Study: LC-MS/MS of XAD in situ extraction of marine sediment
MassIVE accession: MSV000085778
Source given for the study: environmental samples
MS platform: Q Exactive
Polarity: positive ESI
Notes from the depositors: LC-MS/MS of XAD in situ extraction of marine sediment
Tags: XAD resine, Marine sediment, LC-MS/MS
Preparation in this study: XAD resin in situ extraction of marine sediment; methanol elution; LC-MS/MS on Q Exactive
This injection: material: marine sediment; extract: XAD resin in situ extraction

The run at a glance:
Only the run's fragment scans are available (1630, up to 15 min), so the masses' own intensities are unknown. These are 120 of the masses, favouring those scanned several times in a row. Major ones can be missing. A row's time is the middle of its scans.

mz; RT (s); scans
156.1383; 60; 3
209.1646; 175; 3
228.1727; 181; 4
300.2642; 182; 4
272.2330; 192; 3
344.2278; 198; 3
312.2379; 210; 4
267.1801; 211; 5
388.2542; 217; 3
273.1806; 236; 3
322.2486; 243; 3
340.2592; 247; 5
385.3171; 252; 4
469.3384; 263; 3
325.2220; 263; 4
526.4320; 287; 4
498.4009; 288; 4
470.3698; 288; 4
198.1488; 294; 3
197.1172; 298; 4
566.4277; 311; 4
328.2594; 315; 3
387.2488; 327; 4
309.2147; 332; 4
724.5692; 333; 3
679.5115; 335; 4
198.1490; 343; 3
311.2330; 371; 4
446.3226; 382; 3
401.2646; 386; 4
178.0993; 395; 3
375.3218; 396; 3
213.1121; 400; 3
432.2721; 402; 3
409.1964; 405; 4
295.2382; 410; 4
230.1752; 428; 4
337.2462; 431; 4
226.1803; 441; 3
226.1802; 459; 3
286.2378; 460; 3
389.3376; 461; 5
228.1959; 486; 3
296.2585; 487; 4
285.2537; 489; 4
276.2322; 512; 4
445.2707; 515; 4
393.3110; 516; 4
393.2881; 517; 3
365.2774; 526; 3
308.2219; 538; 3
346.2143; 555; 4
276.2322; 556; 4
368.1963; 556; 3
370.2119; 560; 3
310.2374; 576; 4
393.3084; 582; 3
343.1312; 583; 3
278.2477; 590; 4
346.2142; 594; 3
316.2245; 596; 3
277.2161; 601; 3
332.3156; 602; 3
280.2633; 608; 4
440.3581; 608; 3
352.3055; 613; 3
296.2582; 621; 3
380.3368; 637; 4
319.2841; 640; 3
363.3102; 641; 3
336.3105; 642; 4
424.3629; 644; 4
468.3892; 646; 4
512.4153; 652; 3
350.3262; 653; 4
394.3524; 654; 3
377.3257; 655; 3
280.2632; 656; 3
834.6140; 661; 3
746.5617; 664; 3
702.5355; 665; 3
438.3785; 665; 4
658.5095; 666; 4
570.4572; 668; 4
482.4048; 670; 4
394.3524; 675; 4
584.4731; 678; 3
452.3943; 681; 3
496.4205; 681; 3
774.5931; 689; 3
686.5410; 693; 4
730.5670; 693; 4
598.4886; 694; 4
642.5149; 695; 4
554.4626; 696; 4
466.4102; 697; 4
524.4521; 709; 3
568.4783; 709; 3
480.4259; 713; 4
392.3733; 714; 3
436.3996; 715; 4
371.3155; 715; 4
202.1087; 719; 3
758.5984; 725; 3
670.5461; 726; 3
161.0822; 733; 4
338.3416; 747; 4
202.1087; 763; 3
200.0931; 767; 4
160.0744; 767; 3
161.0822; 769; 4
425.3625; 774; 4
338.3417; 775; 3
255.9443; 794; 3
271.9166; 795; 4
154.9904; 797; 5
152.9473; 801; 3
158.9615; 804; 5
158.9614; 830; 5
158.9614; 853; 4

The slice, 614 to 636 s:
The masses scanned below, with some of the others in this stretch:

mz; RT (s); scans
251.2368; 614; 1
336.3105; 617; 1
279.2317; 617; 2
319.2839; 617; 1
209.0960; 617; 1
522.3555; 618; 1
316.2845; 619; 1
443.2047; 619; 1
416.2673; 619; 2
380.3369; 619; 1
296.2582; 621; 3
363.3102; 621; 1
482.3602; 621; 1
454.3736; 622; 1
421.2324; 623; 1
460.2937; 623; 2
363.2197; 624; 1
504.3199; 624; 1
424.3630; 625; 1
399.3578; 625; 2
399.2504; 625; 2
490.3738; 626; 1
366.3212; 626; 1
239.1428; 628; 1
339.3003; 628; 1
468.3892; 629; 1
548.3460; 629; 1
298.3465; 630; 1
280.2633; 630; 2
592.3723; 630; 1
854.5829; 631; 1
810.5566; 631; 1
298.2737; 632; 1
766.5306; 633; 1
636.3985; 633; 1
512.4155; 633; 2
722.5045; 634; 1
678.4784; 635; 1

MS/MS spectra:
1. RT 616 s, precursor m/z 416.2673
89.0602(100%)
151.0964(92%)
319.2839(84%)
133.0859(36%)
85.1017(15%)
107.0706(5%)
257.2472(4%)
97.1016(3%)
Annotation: Likely 2-[2-(2-dodecoxyethoxy)ethoxy]ethyl hydrogen sulfate, CCCCCCCCCCCCOCCOCCOCCOS(=O)(=O)O or a close isomer (C18H38O7S, [M+NH4]+). Confidence 0.70. Likely class: Organic sulfuric acids and derivatives.

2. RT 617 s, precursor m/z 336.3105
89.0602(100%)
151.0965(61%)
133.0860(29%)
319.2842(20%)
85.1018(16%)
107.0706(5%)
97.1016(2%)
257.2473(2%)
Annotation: Likely Triethylene Glycol Monododecyl Ether, CCCCCCCCCCCCOCCOCCOCCO or a close isomer (C18H38O4, [M+NH4]+). Confidence 0.72. Likely class: Organooxygen compounds.

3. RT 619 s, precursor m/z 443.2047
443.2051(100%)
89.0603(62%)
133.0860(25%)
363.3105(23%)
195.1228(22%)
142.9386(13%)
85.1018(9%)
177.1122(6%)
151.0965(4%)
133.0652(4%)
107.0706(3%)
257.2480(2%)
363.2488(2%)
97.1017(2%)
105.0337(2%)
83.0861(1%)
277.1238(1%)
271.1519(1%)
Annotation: Comes out with scan 1, and together they fit one molecule, C18H38O7S, as [M+NH4]+ there and [M+2Na-H]+ here. From this scan alone: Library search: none. No formula scored well. By mass alone: 133.0860 C6H13O3+, 107.0706 C4H11O3+, 89.0603 C4H9O2+, 85.1018 C6H13+.

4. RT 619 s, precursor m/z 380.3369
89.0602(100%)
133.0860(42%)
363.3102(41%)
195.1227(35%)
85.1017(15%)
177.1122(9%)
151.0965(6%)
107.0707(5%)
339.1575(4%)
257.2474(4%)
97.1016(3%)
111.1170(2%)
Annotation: Likely 3,6,9,12-Tetraoxatetracosan-1-ol, CCCCCCCCCCCCOCCOCCOCCOCCO or a close isomer (C20H42O5, [M+NH4]+). Confidence 0.83. Likely class: Organooxygen compounds.

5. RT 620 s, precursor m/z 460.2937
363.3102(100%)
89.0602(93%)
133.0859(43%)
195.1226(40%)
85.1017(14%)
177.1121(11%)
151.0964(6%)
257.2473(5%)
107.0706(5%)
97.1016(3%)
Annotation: Likely CCCCCCCCCCCCOCCOCCOCCOCCOS(=O)(=O)O or a close isomer (C20H42O8S, [M+NH4]+). Confidence 0.75. Likely class: Organic sulfuric acids and derivatives.

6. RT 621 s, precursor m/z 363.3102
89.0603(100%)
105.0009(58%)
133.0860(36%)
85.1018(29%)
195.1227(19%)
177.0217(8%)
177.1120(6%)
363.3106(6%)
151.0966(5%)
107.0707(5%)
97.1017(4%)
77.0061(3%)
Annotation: Appears at about the same time as scan 4, and the two masses fit one molecule, C20H42O5, as [M+NH4]+ there and [M+H]+ here. [M+H]+ of C20H42O5; a weak lead is 3,6,9,12-Tetraoxatetracosan-1-ol, CCCCCCCCCCCCOCCOCCOCCOCCO or something close to it. Confidence 0.56.
Candidates for C20H42O5 [M+H]+, with the chance of each:
3,6,9,12-Tetraoxatetracosan-1-ol, CCCCCCCCCCCCOCCOCCOCCOCCO (29%)
2-[2-[2-[2-(3-methylundecoxy)ethoxy]ethoxy]ethoxy]ethanol, CCCCCCCCC(C)CCOCCOCCOCCOCCO (3%)
none of these (68%)

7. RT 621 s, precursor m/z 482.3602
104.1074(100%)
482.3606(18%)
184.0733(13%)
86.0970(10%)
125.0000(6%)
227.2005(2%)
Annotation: Likely the lipid LPC O-16:0 (C24H52NO6P, [M+H]+). Confidence 0.84.

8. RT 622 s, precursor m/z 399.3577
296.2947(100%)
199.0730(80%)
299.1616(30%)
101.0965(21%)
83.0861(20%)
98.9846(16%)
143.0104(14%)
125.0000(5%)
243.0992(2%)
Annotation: Likely pendecamaine, CCCCCCCCCCCCCCCC(=O)NCCC[N+](C)(C)CC(=O)[O-] or a close isomer (C23H46N2O3, [M+H]+). Confidence 0.81. Likely class: Carboxylic acids and derivatives.

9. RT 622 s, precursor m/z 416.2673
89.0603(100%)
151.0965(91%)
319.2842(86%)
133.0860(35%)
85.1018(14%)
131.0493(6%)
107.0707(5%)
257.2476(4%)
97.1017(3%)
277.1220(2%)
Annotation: Likely 2-[2-(2-dodecoxyethoxy)ethoxy]ethyl hydrogen sulfate, CCCCCCCCCCCCOCCOCCOCCOS(=O)(=O)O or a close isomer (C18H38O7S, [M+NH4]+). Confidence 0.70. Likely class: Organic sulfuric acids and derivatives.

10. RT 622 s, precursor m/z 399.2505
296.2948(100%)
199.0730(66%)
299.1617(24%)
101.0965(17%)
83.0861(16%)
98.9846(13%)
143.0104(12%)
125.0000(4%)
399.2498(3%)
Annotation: [M+H]+ of C18H39O7P: Tri(butoxyethyl)phosphate, CCCCOCCOP(=O)(OCCOCCCC)OCCOCCCC. Confidence 0.91. Likely class: Organic phosphoric acids and derivatives.
Candidates for C18H39O7P [M+H]+, with the chance of each:
Tri(butoxyethyl)phosphate, CCCCOCCOP(=O)(OCCOCCCC)OCCOCCCC (91%)
none of these (9%)

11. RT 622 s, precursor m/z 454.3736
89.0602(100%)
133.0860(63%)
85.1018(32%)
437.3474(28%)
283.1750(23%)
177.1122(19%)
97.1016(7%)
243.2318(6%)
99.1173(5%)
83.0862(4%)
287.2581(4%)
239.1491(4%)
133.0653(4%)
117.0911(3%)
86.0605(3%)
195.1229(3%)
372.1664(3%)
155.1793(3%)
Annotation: [M+NH4]+ of C23H48O7; a weak lead is CCCCCCCCCCCOCCOCCOCCOCCOCCOCCO or something close to it. Confidence 0.66. Likely class: Organooxygen compounds.

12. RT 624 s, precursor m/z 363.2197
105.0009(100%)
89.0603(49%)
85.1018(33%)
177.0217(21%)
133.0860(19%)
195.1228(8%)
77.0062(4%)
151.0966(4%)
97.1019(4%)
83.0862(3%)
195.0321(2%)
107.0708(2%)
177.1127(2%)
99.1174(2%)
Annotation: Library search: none. Formula candidates: C18H35O5S+ 0.83. The first would be C18H34O5S as [M+H]+. By mass alone: 133.0860 C6H13O3+, 89.0603 C4H9O2+, 85.1018 C6H13+.

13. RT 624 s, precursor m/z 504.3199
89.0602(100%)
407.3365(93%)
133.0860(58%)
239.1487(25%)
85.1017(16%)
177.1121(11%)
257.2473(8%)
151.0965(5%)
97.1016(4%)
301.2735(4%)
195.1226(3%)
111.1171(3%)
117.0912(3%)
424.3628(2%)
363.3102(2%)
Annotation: Likely C12-alkyl-5-ethoxy-sulfate, CCCCCCCCCCCCOCCOCCOCCOCCOCCOS(=O)(=O)O or a close isomer (C22H46O9S, [M+NH4]+). Confidence 0.74. Likely class: Organic sulfuric acids and derivatives.

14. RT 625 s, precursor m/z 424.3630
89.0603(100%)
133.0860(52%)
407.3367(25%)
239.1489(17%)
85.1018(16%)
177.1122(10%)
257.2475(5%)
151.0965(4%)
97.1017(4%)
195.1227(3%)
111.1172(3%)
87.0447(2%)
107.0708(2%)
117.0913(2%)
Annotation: Likely Laureth-5, CCCCCCCCCCCCOCCOCCOCCOCCOCCO or a close isomer (C22H46O6, [M+NH4]+). Confidence 0.82. Likely class: Organooxygen compounds.

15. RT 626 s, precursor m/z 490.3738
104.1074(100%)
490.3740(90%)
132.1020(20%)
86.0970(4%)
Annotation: Likely LDGCC 16:0, CCCCCCCCCCCCCCCC(=O)OCC(O)COC(OCC[N+](C)(C)C)C(=O)[O-] or a close isomer (C26H51NO7, [M+H]+). Confidence 0.84.

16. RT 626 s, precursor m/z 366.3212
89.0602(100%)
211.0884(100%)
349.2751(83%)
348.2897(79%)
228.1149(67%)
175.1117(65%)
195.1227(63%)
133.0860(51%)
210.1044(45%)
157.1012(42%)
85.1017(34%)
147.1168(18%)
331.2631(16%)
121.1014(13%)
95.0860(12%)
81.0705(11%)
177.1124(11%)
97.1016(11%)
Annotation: Ion formula probably C19H44NO5+.

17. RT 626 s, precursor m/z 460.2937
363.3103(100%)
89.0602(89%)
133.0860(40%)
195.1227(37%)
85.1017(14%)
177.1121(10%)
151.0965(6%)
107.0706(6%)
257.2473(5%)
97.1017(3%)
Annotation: Likely CCCCCCCCCCCCOCCOCCOCCOCCOS(=O)(=O)O or a close isomer (C20H42O8S, [M+NH4]+). Confidence 0.75.

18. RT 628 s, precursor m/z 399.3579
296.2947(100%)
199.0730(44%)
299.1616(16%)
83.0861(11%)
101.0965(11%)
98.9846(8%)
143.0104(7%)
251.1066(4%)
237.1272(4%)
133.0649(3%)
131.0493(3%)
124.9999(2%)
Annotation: Likely pendecamaine, CCCCCCCCCCCCCCCC(=O)NCCC[N+](C)(C)CC(=O)[O-] or a close isomer (C23H46N2O3, [M+H]+). Confidence 0.81. Likely class: Carboxylic acids and derivatives.

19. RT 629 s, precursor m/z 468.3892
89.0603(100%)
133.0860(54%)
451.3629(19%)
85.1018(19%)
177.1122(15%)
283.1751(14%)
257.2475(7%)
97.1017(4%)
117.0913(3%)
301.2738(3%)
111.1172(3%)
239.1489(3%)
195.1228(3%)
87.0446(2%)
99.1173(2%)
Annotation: Likely formula C24H50O7 ([M+NH4]+, ion C24H54NO7+). Confidence 0.82. Likely class: Organooxygen compounds.
Candidates for C24H50O7 [M+NH4]+, with the chance of each:
Hexaethylene glycol monododecyl ether, CCCCCCCCCCCCOCCOCCOCCOCCOCCOCCO (38%)
CCCCCCCCCCC(C)OCCOCCOCCOCCOCCOCCO (in silico) (5%)
none of these (57%)

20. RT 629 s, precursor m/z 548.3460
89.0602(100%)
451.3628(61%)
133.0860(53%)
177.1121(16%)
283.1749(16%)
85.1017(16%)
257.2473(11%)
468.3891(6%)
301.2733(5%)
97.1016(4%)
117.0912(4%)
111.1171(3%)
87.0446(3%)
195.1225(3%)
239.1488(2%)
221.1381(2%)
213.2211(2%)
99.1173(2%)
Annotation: [M+NH4]+ of C24H50O10S; a weak lead is CCCCCCCCCCCCOCCOCCOCCOCCOCCOCCOS(=O)(=O)O or something close to it. Confidence 0.70.

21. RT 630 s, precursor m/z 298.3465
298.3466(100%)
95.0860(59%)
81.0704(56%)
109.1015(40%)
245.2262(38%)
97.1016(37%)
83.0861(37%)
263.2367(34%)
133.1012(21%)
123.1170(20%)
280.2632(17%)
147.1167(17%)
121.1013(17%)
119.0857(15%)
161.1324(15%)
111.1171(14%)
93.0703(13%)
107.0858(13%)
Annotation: Ion formula probably C20H44N+.

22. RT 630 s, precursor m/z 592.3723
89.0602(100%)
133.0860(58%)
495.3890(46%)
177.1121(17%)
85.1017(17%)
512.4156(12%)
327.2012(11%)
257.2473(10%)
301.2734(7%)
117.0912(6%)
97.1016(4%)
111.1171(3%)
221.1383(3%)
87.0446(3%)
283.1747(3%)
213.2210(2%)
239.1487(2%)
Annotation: [M+NH4]+ of C26H54O11S; a weak lead is CCCCCCCCCCCCOCCOCCOCCOCCOCCOCCOCCOS(=O)(=O)O or something close to it. Confidence 0.57. Likely class: Organic sulfuric acids and derivatives.

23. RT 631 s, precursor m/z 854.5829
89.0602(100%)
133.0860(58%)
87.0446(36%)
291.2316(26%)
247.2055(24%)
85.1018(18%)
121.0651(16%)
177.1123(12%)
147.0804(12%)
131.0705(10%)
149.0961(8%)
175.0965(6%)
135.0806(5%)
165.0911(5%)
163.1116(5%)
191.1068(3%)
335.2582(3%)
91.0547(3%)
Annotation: [M+NH4]+ of C43H80O15; a weak lead is CCCCCCCCCc1ccc(OCCOCCOCCOCCOCCOCCOCCOCCOCCOCCOCCOCCOCCOCCO)cc1 or something close to it. Confidence 0.52.
Candidates for C43H80O15 [M+NH4]+, with the chance of each:
CCCCCCCCCc1ccc(OCCOCCOCCOCCOCCOCCOCCOCCOCCOCCOCCOCCOCCOCCO)cc1 (33%)
CCC(C)CCC(CC)c1ccc(OCCOCCOCCOCCOCCOCCOCCOCCOCCOCCOCCOCCOCCOCCO)cc1 (6%)
CCCCCCC(C)(C)c1ccc(OCCOCCOCCOCCOCCOCCOCCOCCOCCOCCOCCOCCOCCOCCO)cc1 (4%)
none of these (57%)

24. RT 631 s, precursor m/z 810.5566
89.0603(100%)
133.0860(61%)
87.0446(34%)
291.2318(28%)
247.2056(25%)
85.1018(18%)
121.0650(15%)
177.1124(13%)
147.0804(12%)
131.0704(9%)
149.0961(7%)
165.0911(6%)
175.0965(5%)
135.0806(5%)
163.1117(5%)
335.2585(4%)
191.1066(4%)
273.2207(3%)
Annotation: [M+NH4]+ of C41H76O14; a weak lead is CCCCCCCCCc1ccc(OCCOCCOCCOCCOCCOCCOCCOCCOCCOCCOCCOCCOCCO)cc1 or something close to it. Confidence 0.52. Likely class: Phenol ethers.
Candidates for C41H76O14 [M+NH4]+, with the chance of each:
CCCCCCCCCc1ccc(OCCOCCOCCOCCOCCOCCOCCOCCOCCOCCOCCOCCOCCO)cc1 (23%)
CCCCCCC(C)(C)c1ccc(OCCOCCOCCOCCOCCOCCOCCOCCOCCOCCOCCOCCOCCO)cc1 (5%)
CCC(C)CCC(CC)c1ccc(OCCOCCOCCOCCOCCOCCOCCOCCOCCOCCOCCOCCOCCO)cc1 (5%)
CCCCCC(C)(CC)c1ccc(OCCOCCOCCOCCOCCOCCOCCOCCOCCOCCOCCOCCOCCO)cc1 (3%)
none of these (64%)

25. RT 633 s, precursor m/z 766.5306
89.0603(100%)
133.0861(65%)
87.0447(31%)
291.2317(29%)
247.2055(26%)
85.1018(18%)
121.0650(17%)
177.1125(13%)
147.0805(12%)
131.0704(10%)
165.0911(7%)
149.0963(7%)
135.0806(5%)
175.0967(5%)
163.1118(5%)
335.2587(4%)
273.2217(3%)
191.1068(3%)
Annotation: [M+NH4]+ of C39H72O13; a weak lead is CCCCCCCCCc1ccc(OCCOCCOCCOCCOCCOCCOCCOCCOCCOCCOCCOCCO)cc1 or something close to it. Confidence 0.52.
Candidates for C39H72O13 [M+NH4]+, with the chance of each:
CCCCCCCCCc1ccc(OCCOCCOCCOCCOCCOCCOCCOCCOCCOCCOCCOCCO)cc1 (33%)
CCCCCCC(C)(C)c1ccc(OCCOCCOCCOCCOCCOCCOCCOCCOCCOCCOCCOCCO)cc1 (4%)
none of these (63%)

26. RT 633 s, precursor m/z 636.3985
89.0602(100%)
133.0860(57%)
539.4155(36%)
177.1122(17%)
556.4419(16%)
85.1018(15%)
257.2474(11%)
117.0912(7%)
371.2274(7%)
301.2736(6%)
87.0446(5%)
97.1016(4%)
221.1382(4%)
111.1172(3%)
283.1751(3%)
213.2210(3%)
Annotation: Likely CCCCCCCCCCCCOCCOCCOCCOCCOCCOCCOCCOCCOS(=O)(=O)O or a close isomer (C28H58O12S, [M+NH4]+). Confidence 0.72. Likely class: Organic sulfuric acids and derivatives.

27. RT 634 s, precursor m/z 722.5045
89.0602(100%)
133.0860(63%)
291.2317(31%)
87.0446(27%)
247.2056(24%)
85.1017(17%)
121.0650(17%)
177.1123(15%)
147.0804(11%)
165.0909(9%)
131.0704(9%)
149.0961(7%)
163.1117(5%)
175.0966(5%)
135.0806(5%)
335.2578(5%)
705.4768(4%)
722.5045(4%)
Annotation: [M+NH4]+ of C37H68O12; a weak lead is CCCCCCCCCc1ccc(OCCOCCOCCOCCOCCOCCOCCOCCOCCOCCOCCO)cc1 or something close to it. Confidence 0.52.
Candidates for C37H68O12 [M+NH4]+, with the chance of each:
CCCCCCCCCc1ccc(OCCOCCOCCOCCOCCOCCOCCOCCOCCOCCOCCO)cc1 (37%)
CCCCCCC(C)(C)c1ccc(OCCOCCOCCOCCOCCOCCOCCOCCOCCOCCOCCO)cc1 (11%)
CCC(C)CCC(CC)c1ccc(OCCOCCOCCOCCOCCOCCOCCOCCOCCOCCOCCO)cc1 (6%)
none of these (46%)

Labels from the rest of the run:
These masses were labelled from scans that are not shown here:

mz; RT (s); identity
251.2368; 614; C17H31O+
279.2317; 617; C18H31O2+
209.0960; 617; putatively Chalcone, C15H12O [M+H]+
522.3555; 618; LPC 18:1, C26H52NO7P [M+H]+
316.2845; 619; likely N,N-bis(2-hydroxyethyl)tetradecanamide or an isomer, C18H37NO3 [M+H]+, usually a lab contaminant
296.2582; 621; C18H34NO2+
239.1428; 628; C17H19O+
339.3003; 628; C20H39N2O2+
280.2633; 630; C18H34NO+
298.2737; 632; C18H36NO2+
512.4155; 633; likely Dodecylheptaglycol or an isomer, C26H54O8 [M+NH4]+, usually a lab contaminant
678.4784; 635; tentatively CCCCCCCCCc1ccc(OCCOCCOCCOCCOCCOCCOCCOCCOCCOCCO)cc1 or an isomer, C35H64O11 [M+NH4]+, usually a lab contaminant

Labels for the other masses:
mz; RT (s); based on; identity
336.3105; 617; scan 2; likely Triethylene Glycol Monododecyl Ether or an isomer, C18H38O4 [M+NH4]+, usually a lab contaminant
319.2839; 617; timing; probably [M+H]+ of the molecule that gives 336.3105 (likely Triethylene Glycol Monododecyl Ether or an isomer), usually a lab contaminant
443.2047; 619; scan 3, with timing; probably [M+2Na-H]+ of the molecule that gives 416.2673 (C18H38O7S), usually a lab contaminant
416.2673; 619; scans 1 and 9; likely 2-[2-(2-dodecoxyethoxy)ethoxy]ethyl hydrogen sulfate or an isomer, C18H38O7S [M+NH4]+, usually a lab contaminant
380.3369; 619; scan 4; likely 3,6,9,12-Tetraoxatetracosan-1-ol or an isomer, C20H42O5 [M+NH4]+, usually a lab contaminant
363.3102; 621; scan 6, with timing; probably [M+H]+ of the molecule that gives 380.3369 (likely 3,6,9,12-Tetraoxatetracosan-1-ol or an isomer), usually a lab contaminant
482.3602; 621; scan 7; likely LPC O-16:0, C24H52NO6P [M+H]+
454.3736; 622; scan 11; tentatively CCCCCCCCCCCOCCOCCOCCOCCOCCOCCO or an isomer, C23H48O7 [M+NH4]+, usually a lab contaminant
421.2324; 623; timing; probably [M+Na]+ of the molecule that gives 399.2504 (Tri(butoxyethyl)phosphate), usually a lab contaminant
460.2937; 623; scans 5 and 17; likely CCCCCCCCCCCCOCCOCCOCCOCCOS(=O)(=O)O or an isomer, C20H42O8S [M+NH4]+, usually a lab contaminant
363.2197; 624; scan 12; unknown
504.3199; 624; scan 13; likely C12-alkyl-5-ethoxy-sulfate or an isomer, C22H46O9S [M+NH4]+, usually a lab contaminant
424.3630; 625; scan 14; likely Laureth-5 or an isomer, C22H46O6 [M+NH4]+, usually a lab contaminant
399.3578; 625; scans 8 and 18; likely pendecamaine or an isomer, C23H46N2O3 [M+H]+, usually a lab contaminant
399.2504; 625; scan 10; Tri(butoxyethyl)phosphate, C18H39O7P [M+H]+, usually a lab contaminant
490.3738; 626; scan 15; likely LDGCC 16:0 or an isomer, C26H51NO7 [M+H]+
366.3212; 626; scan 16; tentatively C19H44NO5+
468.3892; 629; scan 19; probably C24H50O7 [M+NH4]+, in a PEG-type series, so probably a contaminant
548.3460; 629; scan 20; tentatively CCCCCCCCCCCCOCCOCCOCCOCCOCCOCCOS(=O)(=O)O or an isomer, C24H50O10S [M+NH4]+, usually a lab contaminant
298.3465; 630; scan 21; tentatively C20H44N+
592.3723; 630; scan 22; tentatively CCCCCCCCCCCCOCCOCCOCCOCCOCCOCCOCCOS(=O)(=O)O or an isomer, C26H54O11S [M+NH4]+, usually a lab contaminant
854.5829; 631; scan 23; tentatively CCCCCCCCCc1ccc(OCCOCCOCCOCCOCCOCCOCCOCCOCCOCCOCCOCCOCCOCCO)cc1 or an isomer, C43H80O15 [M+NH4]+, usually a lab contaminant
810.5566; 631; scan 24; tentatively CCCCCCCCCc1ccc(OCCOCCOCCOCCOCCOCCOCCOCCOCCOCCOCCOCCOCCO)cc1 or an isomer, C41H76O14 [M+NH4]+, usually a lab contaminant
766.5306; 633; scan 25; tentatively CCCCCCCCCc1ccc(OCCOCCOCCOCCOCCOCCOCCOCCOCCOCCOCCOCCO)cc1 or an isomer, C39H72O13 [M+NH4]+, usually a lab contaminant
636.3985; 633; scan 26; likely CCCCCCCCCCCCOCCOCCOCCOCCOCCOCCOCCOCCOS(=O)(=O)O or an isomer, C28H58O12S [M+NH4]+, usually a lab contaminant
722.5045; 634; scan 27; tentatively CCCCCCCCCc1ccc(OCCOCCOCCOCCOCCOCCOCCOCCOCCOCCOCCO)cc1 or an isomer, C37H68O12 [M+NH4]+, usually a lab contaminant

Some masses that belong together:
- At 617 s, 2 masses probably come from one molecule, likely Triethylene Glycol Monododecyl Ether or an isomer (C18H38O4), usually a lab contaminant: 336.3105 [M+NH4]+ and 319.2839 [M+H]+.
- At 619 s, 2 masses probably come from one molecule, likely 2-[2-(2-dodecoxyethoxy)ethoxy]ethyl hydrogen sulfate or an isomer (C18H38O7S), usually a lab contaminant: 416.2673 [M+NH4]+ and 443.2047 [M+2Na-H]+.
- At 619 s, 2 masses probably come from one molecule, likely 3,6,9,12-Tetraoxatetracosan-1-ol or an isomer (C20H42O5), usually a lab contaminant: 380.3369 [M+NH4]+ and 363.3102 [M+H]+.
- At 625 s, 2 masses probably come from one molecule, Tri(butoxyethyl)phosphate (C18H39O7P), usually a lab contaminant: 399.2504 [M+H]+ and 421.2324 [M+Na]+.